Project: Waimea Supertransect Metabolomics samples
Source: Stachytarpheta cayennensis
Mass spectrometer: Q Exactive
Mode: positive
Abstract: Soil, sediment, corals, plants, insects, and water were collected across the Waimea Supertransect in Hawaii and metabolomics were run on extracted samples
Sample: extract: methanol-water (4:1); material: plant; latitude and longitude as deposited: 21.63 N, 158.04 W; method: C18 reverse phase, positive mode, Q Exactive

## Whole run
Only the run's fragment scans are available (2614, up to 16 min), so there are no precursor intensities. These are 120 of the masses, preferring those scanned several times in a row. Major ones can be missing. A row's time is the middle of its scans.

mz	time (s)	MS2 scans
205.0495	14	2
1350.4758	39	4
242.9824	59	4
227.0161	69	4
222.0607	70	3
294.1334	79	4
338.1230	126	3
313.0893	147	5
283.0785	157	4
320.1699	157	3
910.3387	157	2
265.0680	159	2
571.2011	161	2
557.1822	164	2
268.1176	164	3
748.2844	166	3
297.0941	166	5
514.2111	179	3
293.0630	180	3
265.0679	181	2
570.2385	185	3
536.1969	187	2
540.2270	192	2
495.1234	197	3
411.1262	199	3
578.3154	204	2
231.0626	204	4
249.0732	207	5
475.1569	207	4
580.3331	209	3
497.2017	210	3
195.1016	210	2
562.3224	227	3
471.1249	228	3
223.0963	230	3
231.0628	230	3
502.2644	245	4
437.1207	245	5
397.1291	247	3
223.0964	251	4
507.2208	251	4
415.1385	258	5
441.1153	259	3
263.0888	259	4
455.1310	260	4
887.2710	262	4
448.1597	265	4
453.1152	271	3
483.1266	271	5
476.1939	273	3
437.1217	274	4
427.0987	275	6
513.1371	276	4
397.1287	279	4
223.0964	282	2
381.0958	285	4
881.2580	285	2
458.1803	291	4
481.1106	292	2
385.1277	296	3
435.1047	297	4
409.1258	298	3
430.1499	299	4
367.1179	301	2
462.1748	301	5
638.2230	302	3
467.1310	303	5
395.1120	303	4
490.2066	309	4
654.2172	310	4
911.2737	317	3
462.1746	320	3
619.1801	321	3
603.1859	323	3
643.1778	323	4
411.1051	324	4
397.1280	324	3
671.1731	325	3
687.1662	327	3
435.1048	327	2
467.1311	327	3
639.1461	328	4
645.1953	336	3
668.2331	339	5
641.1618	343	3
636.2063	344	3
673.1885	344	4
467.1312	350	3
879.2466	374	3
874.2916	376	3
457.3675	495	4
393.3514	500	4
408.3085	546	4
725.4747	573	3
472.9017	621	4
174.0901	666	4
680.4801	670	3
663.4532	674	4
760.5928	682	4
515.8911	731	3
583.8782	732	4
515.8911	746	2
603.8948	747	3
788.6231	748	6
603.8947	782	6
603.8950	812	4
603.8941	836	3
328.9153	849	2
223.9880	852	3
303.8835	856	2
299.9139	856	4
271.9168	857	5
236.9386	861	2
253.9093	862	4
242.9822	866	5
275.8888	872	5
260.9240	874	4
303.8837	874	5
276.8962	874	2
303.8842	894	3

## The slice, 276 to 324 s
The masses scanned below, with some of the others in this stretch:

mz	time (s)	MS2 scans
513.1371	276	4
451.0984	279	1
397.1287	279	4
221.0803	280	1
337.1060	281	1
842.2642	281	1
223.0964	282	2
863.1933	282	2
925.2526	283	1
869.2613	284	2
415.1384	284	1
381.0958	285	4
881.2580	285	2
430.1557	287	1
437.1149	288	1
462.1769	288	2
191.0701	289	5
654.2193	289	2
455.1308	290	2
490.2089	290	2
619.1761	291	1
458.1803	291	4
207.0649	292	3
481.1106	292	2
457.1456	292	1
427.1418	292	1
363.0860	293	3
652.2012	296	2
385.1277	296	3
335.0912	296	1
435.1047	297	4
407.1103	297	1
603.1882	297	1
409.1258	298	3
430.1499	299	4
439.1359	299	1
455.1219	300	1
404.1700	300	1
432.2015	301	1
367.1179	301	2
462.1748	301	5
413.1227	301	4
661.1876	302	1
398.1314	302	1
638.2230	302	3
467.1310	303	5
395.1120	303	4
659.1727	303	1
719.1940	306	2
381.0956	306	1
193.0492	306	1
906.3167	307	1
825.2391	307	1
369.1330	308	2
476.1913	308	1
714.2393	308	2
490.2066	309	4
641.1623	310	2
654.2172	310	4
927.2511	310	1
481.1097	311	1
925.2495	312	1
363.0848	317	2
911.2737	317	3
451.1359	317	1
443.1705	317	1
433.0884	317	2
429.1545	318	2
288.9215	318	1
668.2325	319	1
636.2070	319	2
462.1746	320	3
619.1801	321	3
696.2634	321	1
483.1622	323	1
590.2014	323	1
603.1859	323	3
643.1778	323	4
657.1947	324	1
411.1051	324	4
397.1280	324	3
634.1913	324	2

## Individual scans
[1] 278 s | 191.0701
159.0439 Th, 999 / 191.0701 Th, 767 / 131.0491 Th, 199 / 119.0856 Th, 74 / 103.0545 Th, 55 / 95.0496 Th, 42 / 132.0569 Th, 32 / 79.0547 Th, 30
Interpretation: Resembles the [M+H-H2O]+ spectrum of Sinapyl alcohol (COc1cc(C=CCO)cc(OC)c1O, m/z 193.0859); the precursor differs by -H2. (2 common, 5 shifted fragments) That gives C11H11O3+. The formula is firmer than the structure.
Annotated peaks:
79.0547: C6H7+
95.0496: C6H7O+
103.0545: C8H7+
119.0856: C9H11+
131.0491: C9H7O+
159.0439: C10H7O2+
191.0701: precursor

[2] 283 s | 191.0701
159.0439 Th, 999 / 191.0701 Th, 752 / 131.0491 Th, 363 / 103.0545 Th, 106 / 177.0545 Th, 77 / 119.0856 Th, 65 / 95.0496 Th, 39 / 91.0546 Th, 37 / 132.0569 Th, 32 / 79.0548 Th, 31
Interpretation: Ion formula C11H11O3+; adduct and structure open.
Annotated peaks:
103.0545: C8H7+
119.0856: C9H11+
131.0491: C9H7O+
159.0439: C10H7O2+
177.0545: C10H9O3+
191.0701: precursor

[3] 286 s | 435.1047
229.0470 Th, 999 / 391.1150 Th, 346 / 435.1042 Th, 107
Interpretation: Ion formula C22H20NaO8+; adduct and structure open.
Annotated peaks:
229.0470: C11H10NaO4+
391.1150: C21H20NaO6+
435.1042: precursor

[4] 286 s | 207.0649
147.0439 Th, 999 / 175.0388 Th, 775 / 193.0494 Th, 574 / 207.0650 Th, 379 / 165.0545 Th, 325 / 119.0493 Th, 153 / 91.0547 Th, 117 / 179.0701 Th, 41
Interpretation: Ion formula C11H11O4+; adduct and structure open.
Annotated peaks:
91.0547: C7H7+
119.0493: C8H7O+
147.0439: C9H7O2+
165.0545: C9H9O3+
175.0388: C10H7O3+
179.0701: C10H11O3+
193.0494: C10H9O4+
207.0650: precursor

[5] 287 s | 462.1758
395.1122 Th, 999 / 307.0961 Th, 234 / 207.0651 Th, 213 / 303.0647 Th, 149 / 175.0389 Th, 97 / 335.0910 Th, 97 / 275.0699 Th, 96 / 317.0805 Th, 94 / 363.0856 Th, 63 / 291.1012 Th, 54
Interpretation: C23H28NO9+; most likely C23H24O9 as [M+NH4]+. No structure assigned.
Annotated peaks:
175.0389: C10H7O3+
207.0651: C11H11O4+
317.0805: C20H13O4+
395.1122: C22H19O7+

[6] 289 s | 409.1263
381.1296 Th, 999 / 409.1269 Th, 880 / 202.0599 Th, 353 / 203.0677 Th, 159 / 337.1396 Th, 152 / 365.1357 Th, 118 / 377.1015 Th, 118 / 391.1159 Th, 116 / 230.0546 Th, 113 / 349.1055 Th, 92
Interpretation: C21H22NaO7+; most likely C21H22O7 as [M+Na]+. No structure assigned.

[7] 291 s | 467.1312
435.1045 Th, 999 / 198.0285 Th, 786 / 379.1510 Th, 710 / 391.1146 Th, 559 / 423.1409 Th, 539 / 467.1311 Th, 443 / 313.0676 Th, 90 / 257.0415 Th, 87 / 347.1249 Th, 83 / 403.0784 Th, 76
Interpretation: C23H24NaO9+; most likely C23H24O9 as [M+Na]+. No structure assigned.

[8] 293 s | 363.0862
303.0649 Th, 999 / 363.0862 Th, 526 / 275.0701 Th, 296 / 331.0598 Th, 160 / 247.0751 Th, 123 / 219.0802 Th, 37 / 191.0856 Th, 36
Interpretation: Ion formula probably C21H15O6+.
Annotated peaks:
247.0751: C17H11O2+
275.0701: C18H11O3+
303.0649: C19H11O4+
331.0598: C20H11O5+
363.0862: precursor

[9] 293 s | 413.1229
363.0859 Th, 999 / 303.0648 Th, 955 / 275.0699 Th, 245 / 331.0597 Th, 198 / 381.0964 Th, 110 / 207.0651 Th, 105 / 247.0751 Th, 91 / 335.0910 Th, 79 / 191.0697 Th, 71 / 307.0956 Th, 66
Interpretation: Ion formula C22H21O8+; adduct and structure open.

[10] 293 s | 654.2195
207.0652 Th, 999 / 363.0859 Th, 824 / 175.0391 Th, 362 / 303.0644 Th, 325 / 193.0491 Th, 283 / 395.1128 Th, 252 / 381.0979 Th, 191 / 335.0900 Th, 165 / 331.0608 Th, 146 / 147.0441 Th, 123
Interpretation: C33H36NO13+; most likely C33H32O13 as [M+NH4]+. No structure assigned.
Annotated peaks:
147.0441: C9H7O2+
175.0391: C10H7O3+
193.0491: C10H9O4+
207.0652: C11H11O4+
331.0608: C20H11O5+
363.0859: C21H15O6+
381.0979: C21H17O7+
395.1128: C22H19O7+

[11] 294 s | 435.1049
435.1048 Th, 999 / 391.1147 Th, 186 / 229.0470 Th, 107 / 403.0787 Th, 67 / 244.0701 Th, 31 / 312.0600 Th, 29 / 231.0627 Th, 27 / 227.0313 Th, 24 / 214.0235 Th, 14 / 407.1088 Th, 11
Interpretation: Ion formula C22H20NaO8+; adduct and structure open.

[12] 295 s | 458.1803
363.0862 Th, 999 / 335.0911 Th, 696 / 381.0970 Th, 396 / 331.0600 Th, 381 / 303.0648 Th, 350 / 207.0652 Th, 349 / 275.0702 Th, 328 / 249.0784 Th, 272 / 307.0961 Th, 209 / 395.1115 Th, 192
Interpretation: Ion formula C24H28NO8+; adduct and structure open.
Annotated peaks:
207.0652: C11H11O4+
249.0784: C16H11NO2+•
363.0862: C21H15O6+
381.0970: C21H17O7+

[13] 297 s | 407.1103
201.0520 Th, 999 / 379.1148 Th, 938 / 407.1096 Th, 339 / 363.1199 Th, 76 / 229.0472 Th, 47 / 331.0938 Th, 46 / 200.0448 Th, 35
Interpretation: Ion formula C21H20NaO7+; adduct and structure open. Another ion of the same compound would help confirm this.
Annotated peaks:
201.0520: C10H10NaO3+
229.0472: C11H10NaO4+
331.0938: C19H16NaO4+
407.1096: precursor

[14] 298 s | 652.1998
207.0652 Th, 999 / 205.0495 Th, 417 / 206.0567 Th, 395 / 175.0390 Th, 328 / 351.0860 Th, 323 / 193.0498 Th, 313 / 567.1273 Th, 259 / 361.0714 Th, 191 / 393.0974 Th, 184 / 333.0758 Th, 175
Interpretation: C33H34NO13+; most likely C33H30O13 as [M+NH4]+. No structure assigned.
Annotated peaks:
175.0390: C10H7O3+
193.0498: C10H9O4+
205.0495: C11H9O4+
207.0652: C11H11O4+
333.0758: C20H13O5+
351.0860: C20H15O6+
361.0714: C21H13O6+
393.0974: C22H17O7+

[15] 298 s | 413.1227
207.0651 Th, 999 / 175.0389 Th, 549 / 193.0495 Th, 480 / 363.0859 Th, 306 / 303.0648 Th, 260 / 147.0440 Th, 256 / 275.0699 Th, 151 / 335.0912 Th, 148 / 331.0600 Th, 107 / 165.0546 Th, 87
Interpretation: Ion formula probably C22H21O8+.
Annotated peaks:
147.0440: C9H7O2+
165.0546: C9H9O3+
175.0389: C10H7O3+
193.0495: C10H9O4+
207.0651: C11H11O4+
331.0600: C20H11O5+
335.0912: C20H15O5+

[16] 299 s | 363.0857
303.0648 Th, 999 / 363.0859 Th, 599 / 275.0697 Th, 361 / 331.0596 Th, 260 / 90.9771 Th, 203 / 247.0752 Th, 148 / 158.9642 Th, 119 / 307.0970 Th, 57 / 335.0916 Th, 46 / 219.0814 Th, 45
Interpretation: Ion formula probably C21H15O6+.

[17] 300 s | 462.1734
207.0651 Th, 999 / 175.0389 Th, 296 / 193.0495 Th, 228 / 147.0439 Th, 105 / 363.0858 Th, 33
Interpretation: Comes out with scan 7, and the two masses fit one molecule, C23H24O9, as [M+Na]+ there and [M+NH4]+ here. That would make the ion C23H28NO9+.
Annotated peaks:
147.0439: C9H7O2+
175.0389: C10H7O3+
193.0495: C10H9O4+
207.0651: C11H11O4+

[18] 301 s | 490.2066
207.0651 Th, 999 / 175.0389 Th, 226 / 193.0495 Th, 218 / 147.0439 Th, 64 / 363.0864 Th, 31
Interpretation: Ion formula probably C25H32NO9+.
Annotated peaks:
147.0439: C9H7O2+
175.0389: C10H7O3+
193.0495: C10H9O4+
207.0651: C11H11O4+

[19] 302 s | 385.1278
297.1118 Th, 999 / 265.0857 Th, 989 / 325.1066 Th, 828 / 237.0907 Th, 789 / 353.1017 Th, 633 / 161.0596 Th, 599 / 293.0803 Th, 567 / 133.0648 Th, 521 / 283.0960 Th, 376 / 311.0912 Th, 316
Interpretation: Ion formula C21H21O7+; adduct and structure open.
Annotated peaks:
133.0648: C9H9O+
161.0596: C10H9O2+
237.0907: C16H13O2+
265.0857: C17H13O3+
311.0912: C18H15O5+
353.1017: C20H17O6+

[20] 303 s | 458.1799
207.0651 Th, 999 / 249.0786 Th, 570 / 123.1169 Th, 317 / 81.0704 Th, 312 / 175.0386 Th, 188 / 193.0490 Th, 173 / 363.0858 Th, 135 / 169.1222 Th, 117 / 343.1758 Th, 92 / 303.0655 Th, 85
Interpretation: Ion formula probably C24H28NO8+. A better scan would help confirm this.
Annotated peaks:
81.0704: C6H9+
123.1169: C9H15+
169.1222: C10H17O2+
175.0386: C10H7O3+
193.0490: C10H9O4+
207.0651: C11H11O4+
249.0786: C16H11NO2+•

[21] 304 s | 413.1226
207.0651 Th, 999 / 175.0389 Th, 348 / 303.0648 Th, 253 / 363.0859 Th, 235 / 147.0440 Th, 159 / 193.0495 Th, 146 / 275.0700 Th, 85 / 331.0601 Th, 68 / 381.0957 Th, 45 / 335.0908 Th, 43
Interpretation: Ion formula probably C22H21O8+.
Annotated peaks:
147.0440: C9H7O2+
175.0389: C10H7O3+
193.0495: C10H9O4+
207.0651: C11H11O4+
275.0700: C18H11O3+
331.0601: C20H11O5+
363.0859: C21H15O6+

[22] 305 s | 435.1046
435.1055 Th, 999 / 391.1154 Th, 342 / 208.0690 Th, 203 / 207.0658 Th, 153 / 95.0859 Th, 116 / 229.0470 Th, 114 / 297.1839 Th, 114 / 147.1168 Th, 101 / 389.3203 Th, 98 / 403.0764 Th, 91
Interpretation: Tentatively Podophyllotoxone, COc1cc(C2c3cc4c(cc3C(=O)C3COC(=O)C32)OCO4)cc(OC)c1OC or a related isomer (C22H20O8, [M+Na]+).
Annotated peaks:
95.0859: C7H11+
147.1168: C11H15+
207.0658: C11H11O4+
229.0470: C11H10NaO4+
391.1154: C21H20NaO6+
435.1055: precursor
Candidates for C22H20O8 [M+Na]+, with the chance of each:
0.17 Podophyllotoxone, COc1cc(C2c3cc4c(cc3C(=O)C3COC(=O)C32)OCO4)cc(OC)c1OC
0.14 C=C1C(=O)c2cc3c(cc2C(c2cc(OC)c(OC)c(OC)c2)C1C(=O)O)OCO3
0.69 none of these

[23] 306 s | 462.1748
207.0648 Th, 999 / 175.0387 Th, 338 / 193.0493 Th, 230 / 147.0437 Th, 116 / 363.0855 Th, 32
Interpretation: This mass peaks at the same time as that of scan 7, and together they fit one molecule, C23H24O9, as [M+Na]+ there and [M+NH4]+ here. That would make the ion C23H28NO9+.
Annotated peaks:
147.0437: C9H7O2+
175.0387: C10H7O3+
193.0493: C10H9O4+
207.0648: C11H11O4+

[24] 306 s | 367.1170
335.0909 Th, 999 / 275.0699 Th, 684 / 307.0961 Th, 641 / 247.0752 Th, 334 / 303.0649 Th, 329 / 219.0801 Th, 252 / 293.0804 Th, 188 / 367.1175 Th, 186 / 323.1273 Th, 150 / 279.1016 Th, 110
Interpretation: Ion formula C21H19O6+; adduct and structure open.

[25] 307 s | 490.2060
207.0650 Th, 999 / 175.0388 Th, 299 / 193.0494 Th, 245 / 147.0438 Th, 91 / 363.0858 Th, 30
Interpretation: Ion formula probably C25H32NO9+.
Annotated peaks:
147.0438: C9H7O2+
175.0388: C10H7O3+
193.0494: C10H9O4+
207.0650: C11H11O4+

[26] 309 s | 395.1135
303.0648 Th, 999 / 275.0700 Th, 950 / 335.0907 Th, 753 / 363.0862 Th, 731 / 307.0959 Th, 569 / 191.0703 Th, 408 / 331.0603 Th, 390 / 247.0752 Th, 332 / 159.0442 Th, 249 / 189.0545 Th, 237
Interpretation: Ion formula C22H19O7+; adduct and structure open.
Annotated peaks:
159.0442: C10H7O2+
189.0545: C11H9O3+
191.0703: C11H11O3+
247.0752: C17H11O2+
275.0700: C18H11O3+
331.0603: C20H11O5+
363.0862: C21H15O6+

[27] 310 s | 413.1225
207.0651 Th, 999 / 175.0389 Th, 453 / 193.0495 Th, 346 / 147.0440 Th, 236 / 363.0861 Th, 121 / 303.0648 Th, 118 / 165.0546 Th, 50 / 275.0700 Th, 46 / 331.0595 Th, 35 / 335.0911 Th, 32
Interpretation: Ion formula probably C22H21O8+.
Annotated peaks:
147.0440: C9H7O2+
165.0546: C9H9O3+
175.0389: C10H7O3+
193.0495: C10H9O4+
207.0651: C11H11O4+
275.0700: C18H11O3+
363.0861: C21H15O6+

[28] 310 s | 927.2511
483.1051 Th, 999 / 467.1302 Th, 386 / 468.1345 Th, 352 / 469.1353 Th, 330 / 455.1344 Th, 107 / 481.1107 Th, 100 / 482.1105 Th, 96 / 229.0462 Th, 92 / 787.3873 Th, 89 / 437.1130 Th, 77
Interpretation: Ion formula probably C42H48NaO22+.
Annotated peaks:
455.1344: C24H23O9+
467.1302: C32H19O4+
469.1353: C21H25O12+
481.1107: C23H22NaO10+
483.1051: C26H20NaO8+

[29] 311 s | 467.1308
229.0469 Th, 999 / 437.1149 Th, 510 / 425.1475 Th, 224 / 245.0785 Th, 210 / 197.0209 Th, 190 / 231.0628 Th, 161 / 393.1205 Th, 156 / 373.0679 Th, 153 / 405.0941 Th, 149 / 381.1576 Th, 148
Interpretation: C23H24NaO9+; most likely C23H24O9 as [M+Na]+. No structure assigned. A better scan would help confirm this.
Annotated peaks:
197.0209: C10H6NaO3+
229.0469: C11H10NaO4+
231.0628: C11H12NaO4+
245.0785: C12H14NaO4+
405.0941: C21H18NaO7+

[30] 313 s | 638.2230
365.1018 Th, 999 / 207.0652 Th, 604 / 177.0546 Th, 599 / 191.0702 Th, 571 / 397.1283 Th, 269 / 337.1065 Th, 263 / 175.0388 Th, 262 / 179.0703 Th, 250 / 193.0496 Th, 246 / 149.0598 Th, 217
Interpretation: C33H36NO12+; most likely C33H32O12 as [M+NH4]+. No structure assigned.
Annotated peaks:
149.0598: C9H9O2+
175.0388: C10H7O3+
177.0546: C10H9O3+
179.0703: C10H11O3+
191.0702: C11H11O3+
193.0496: C10H9O4+
207.0652: C11H11O4+
365.1018: C21H17O6+
397.1283: C22H21O7+

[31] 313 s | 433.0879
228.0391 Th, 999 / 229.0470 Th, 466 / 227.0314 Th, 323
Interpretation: Ion formula probably C22H18NaO8+.
Annotated peaks:
227.0314: C11H8NaO4+
228.0391: C11H9NaO4+•
229.0470: C11H10NaO4+

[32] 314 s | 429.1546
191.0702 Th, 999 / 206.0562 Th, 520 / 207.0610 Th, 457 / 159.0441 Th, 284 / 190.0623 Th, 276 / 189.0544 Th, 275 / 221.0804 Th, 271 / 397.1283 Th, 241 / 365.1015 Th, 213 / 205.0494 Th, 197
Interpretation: C23H25O8+; most likely C23H24O8 as [M+H]+. No structure assigned.
Annotated peaks:
159.0441: C10H7O2+
189.0544: C11H9O3+
190.0623: C11H10O3+•
191.0702: C11H11O3+
205.0494: C11H9O4+
221.0804: C12H13O4+
397.1283: C22H21O7+
Candidates for C23H24O8 [M+H]+, with the chance of each:
0.18 COC(=O)C=Cc1ccc(OCOc2ccc(C=CC(=O)OC)cc2OC)c(OC)c1
0.07 COC(=O)C=Cc1cc(OC)c2c(c1)C(C(=O)OC)C(c1ccc(OC)c(OC)c1)O2
0.75 none of these

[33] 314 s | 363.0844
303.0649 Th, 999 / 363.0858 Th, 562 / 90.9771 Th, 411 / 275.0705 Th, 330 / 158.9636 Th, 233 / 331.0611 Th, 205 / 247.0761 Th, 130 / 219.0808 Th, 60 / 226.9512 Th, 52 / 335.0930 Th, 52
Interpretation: Ion formula probably C21H15O6+.
Annotated peaks:
219.0808: C16H11O+
247.0761: C17H11O2+
275.0705: C18H11O3+
303.0649: C19H11O4+
331.0611: C20H11O5+
335.0930: C20H15O5+
363.0858: precursor

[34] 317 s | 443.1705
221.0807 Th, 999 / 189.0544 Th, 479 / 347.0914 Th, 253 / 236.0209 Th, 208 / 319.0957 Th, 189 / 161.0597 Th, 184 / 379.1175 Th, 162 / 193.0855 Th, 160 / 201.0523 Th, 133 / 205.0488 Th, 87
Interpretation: Ion formula probably C24H27O8+.
Annotated peaks:
161.0597: C10H9O2+
189.0544: C11H9O3+
193.0855: C11H13O3+
221.0807: C12H13O4+
347.0914: C21H15O5+
379.1175: C22H19O6+

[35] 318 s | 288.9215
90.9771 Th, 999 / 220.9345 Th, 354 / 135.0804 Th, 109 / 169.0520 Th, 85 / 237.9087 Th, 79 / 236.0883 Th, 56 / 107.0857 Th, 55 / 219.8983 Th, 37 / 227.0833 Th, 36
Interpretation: Likely inorganic or metal-containing ion.

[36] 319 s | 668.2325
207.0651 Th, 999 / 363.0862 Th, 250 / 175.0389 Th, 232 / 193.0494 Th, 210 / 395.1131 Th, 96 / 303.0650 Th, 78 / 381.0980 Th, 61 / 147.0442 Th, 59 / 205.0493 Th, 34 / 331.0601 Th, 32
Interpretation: Ion formula probably C34H38NO13+.
Annotated peaks:
147.0442: C9H7O2+
175.0389: C10H7O3+
193.0494: C10H9O4+
207.0651: C11H11O4+
303.0650: C19H11O4+
363.0862: C21H15O6+
381.0980: C21H17O7+
395.1131: C22H19O7+

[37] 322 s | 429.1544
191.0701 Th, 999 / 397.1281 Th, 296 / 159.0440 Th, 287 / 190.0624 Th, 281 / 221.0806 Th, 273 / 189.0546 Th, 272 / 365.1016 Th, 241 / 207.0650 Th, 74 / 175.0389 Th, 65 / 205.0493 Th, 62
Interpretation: C23H25O8+; most likely C23H24O8 as [M+H]+. No structure assigned.
Annotated peaks:
159.0440: C10H7O2+
175.0389: C10H7O3+
189.0546: C11H9O3+
190.0624: C11H10O3+•
191.0701: C11H11O3+
205.0493: C11H9O4+
207.0650: C11H11O4+
221.0806: C12H13O4+
397.1281: C22H21O7+
Candidates for C23H24O8 [M+H]+, with the chance of each:
0.18 COC(=O)C=Cc1ccc(OCOc2ccc(C=CC(=O)OC)cc2OC)c(OC)c1
0.07 COC(=O)C=Cc1cc(OC)c2c(c1)C(C(=O)OC)C(c1ccc(OC)c(OC)c1)O2
0.75 none of these

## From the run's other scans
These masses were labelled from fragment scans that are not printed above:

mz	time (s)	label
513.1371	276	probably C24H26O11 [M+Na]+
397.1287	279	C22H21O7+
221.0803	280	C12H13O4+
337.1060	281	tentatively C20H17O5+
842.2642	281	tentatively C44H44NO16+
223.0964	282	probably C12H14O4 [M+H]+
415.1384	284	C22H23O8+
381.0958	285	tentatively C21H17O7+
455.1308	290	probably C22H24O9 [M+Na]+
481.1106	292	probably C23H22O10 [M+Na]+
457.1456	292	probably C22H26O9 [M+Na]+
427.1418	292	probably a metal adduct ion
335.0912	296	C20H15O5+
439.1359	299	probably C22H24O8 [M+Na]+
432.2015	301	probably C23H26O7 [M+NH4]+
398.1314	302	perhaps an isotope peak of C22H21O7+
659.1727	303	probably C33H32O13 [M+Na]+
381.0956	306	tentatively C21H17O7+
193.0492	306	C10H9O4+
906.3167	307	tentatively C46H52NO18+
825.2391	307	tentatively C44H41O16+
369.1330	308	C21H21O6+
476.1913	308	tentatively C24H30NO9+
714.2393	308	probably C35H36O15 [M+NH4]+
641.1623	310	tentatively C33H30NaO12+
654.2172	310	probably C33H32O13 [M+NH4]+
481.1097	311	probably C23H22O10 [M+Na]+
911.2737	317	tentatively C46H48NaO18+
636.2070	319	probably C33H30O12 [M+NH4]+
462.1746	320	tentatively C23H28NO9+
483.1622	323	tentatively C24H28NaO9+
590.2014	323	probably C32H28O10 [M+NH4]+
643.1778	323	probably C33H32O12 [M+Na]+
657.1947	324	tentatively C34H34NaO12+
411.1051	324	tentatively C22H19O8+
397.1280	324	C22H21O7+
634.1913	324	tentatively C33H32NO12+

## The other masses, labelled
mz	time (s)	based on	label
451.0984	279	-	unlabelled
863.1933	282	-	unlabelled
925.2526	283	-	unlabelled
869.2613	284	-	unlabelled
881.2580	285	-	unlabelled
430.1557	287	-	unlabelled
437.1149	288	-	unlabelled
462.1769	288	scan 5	probably C23H24O9 [M+NH4]+
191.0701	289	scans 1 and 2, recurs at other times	C11H11O3+ (perhaps background, or a peak's tail)
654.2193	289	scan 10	probably C33H32O13 [M+NH4]+
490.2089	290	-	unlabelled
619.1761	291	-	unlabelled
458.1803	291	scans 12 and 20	C24H28NO8+
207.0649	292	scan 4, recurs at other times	C11H11O4+ (perhaps background, or a peak's tail)
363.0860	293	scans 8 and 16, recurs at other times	tentatively C21H15O6+ (perhaps background, or a peak's tail)
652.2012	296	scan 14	probably C33H30O13 [M+NH4]+
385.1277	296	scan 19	C21H21O7+
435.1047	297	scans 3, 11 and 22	tentatively Podophyllotoxone or an isomer, C22H20O8 [M+Na]+
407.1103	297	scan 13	probably C21H20NaO7+
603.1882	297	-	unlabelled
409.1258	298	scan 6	probably C21H22O7 [M+Na]+
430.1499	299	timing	probably [M+NH4]+ of the molecule that gives 435.1047 (tentatively Podophyllotoxone or an isomer)
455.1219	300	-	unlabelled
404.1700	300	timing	probably [M+NH4]+ of the molecule that gives 409.1258 (C21H22O7)
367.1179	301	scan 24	probably C21H19O6+
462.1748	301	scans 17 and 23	probably C23H24O9 [M+NH4]+
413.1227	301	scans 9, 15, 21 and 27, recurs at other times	probably C22H21O8+ (perhaps background, or a peak's tail)
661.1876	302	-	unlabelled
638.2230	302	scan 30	probably C33H32O12 [M+NH4]+
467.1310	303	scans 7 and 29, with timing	probably [M+Na]+ of the molecule that gives 462.1748 (C23H24O9)
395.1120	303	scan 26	C22H19O7+
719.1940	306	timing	probably [M+Na]+ of the molecule that gives 714.2393 (C35H36O15)
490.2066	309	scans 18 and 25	tentatively C25H32NO9+
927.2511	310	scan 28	tentatively C42H48NaO22+
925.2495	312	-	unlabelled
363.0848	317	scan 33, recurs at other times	tentatively C21H15O6+ (perhaps background, or a peak's tail)
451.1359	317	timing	probably [M+Na]+ of the molecule that gives 429.1545 (C23H24O8)
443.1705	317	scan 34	tentatively C24H27O8+
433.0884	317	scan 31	tentatively C22H18NaO8+
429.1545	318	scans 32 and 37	probably C23H24O8 [M+H]+
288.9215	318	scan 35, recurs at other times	probably an inorganic or metal-containing ion (perhaps background, or a peak's tail)
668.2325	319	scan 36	tentatively C34H38NO13+
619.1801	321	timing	probably [M+H]+ of the molecule that gives 636.2070 (C33H30O12)
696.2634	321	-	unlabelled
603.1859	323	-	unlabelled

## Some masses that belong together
- At 297 s, 2 masses probably come from one molecule, tentatively Podophyllotoxone or an isomer (C22H20O8): 435.1047 [M+Na]+ and 430.1499 [M+NH4]+.
- At 298 s, 2 masses probably come from one molecule, C21H22O7: 409.1258 [M+Na]+ and 404.1700 [M+NH4]+.
- At 301 s, 2 masses probably come from one molecule, C23H24O9: 462.1748 [M+NH4]+ and 467.1310 [M+Na]+.
- At 308 s, 2 masses probably come from one molecule, C35H36O15: 714.2393 [M+NH4]+ and 719.1940 [M+Na]+.
- At 318 s, 2 masses probably come from one molecule, C23H24O8: 429.1545 [M+H]+ and 451.1359 [M+Na]+.
- At 319 s, 2 masses probably come from one molecule, C33H30O12: 636.2070 [M+NH4]+ and 619.1801 [M+H]+.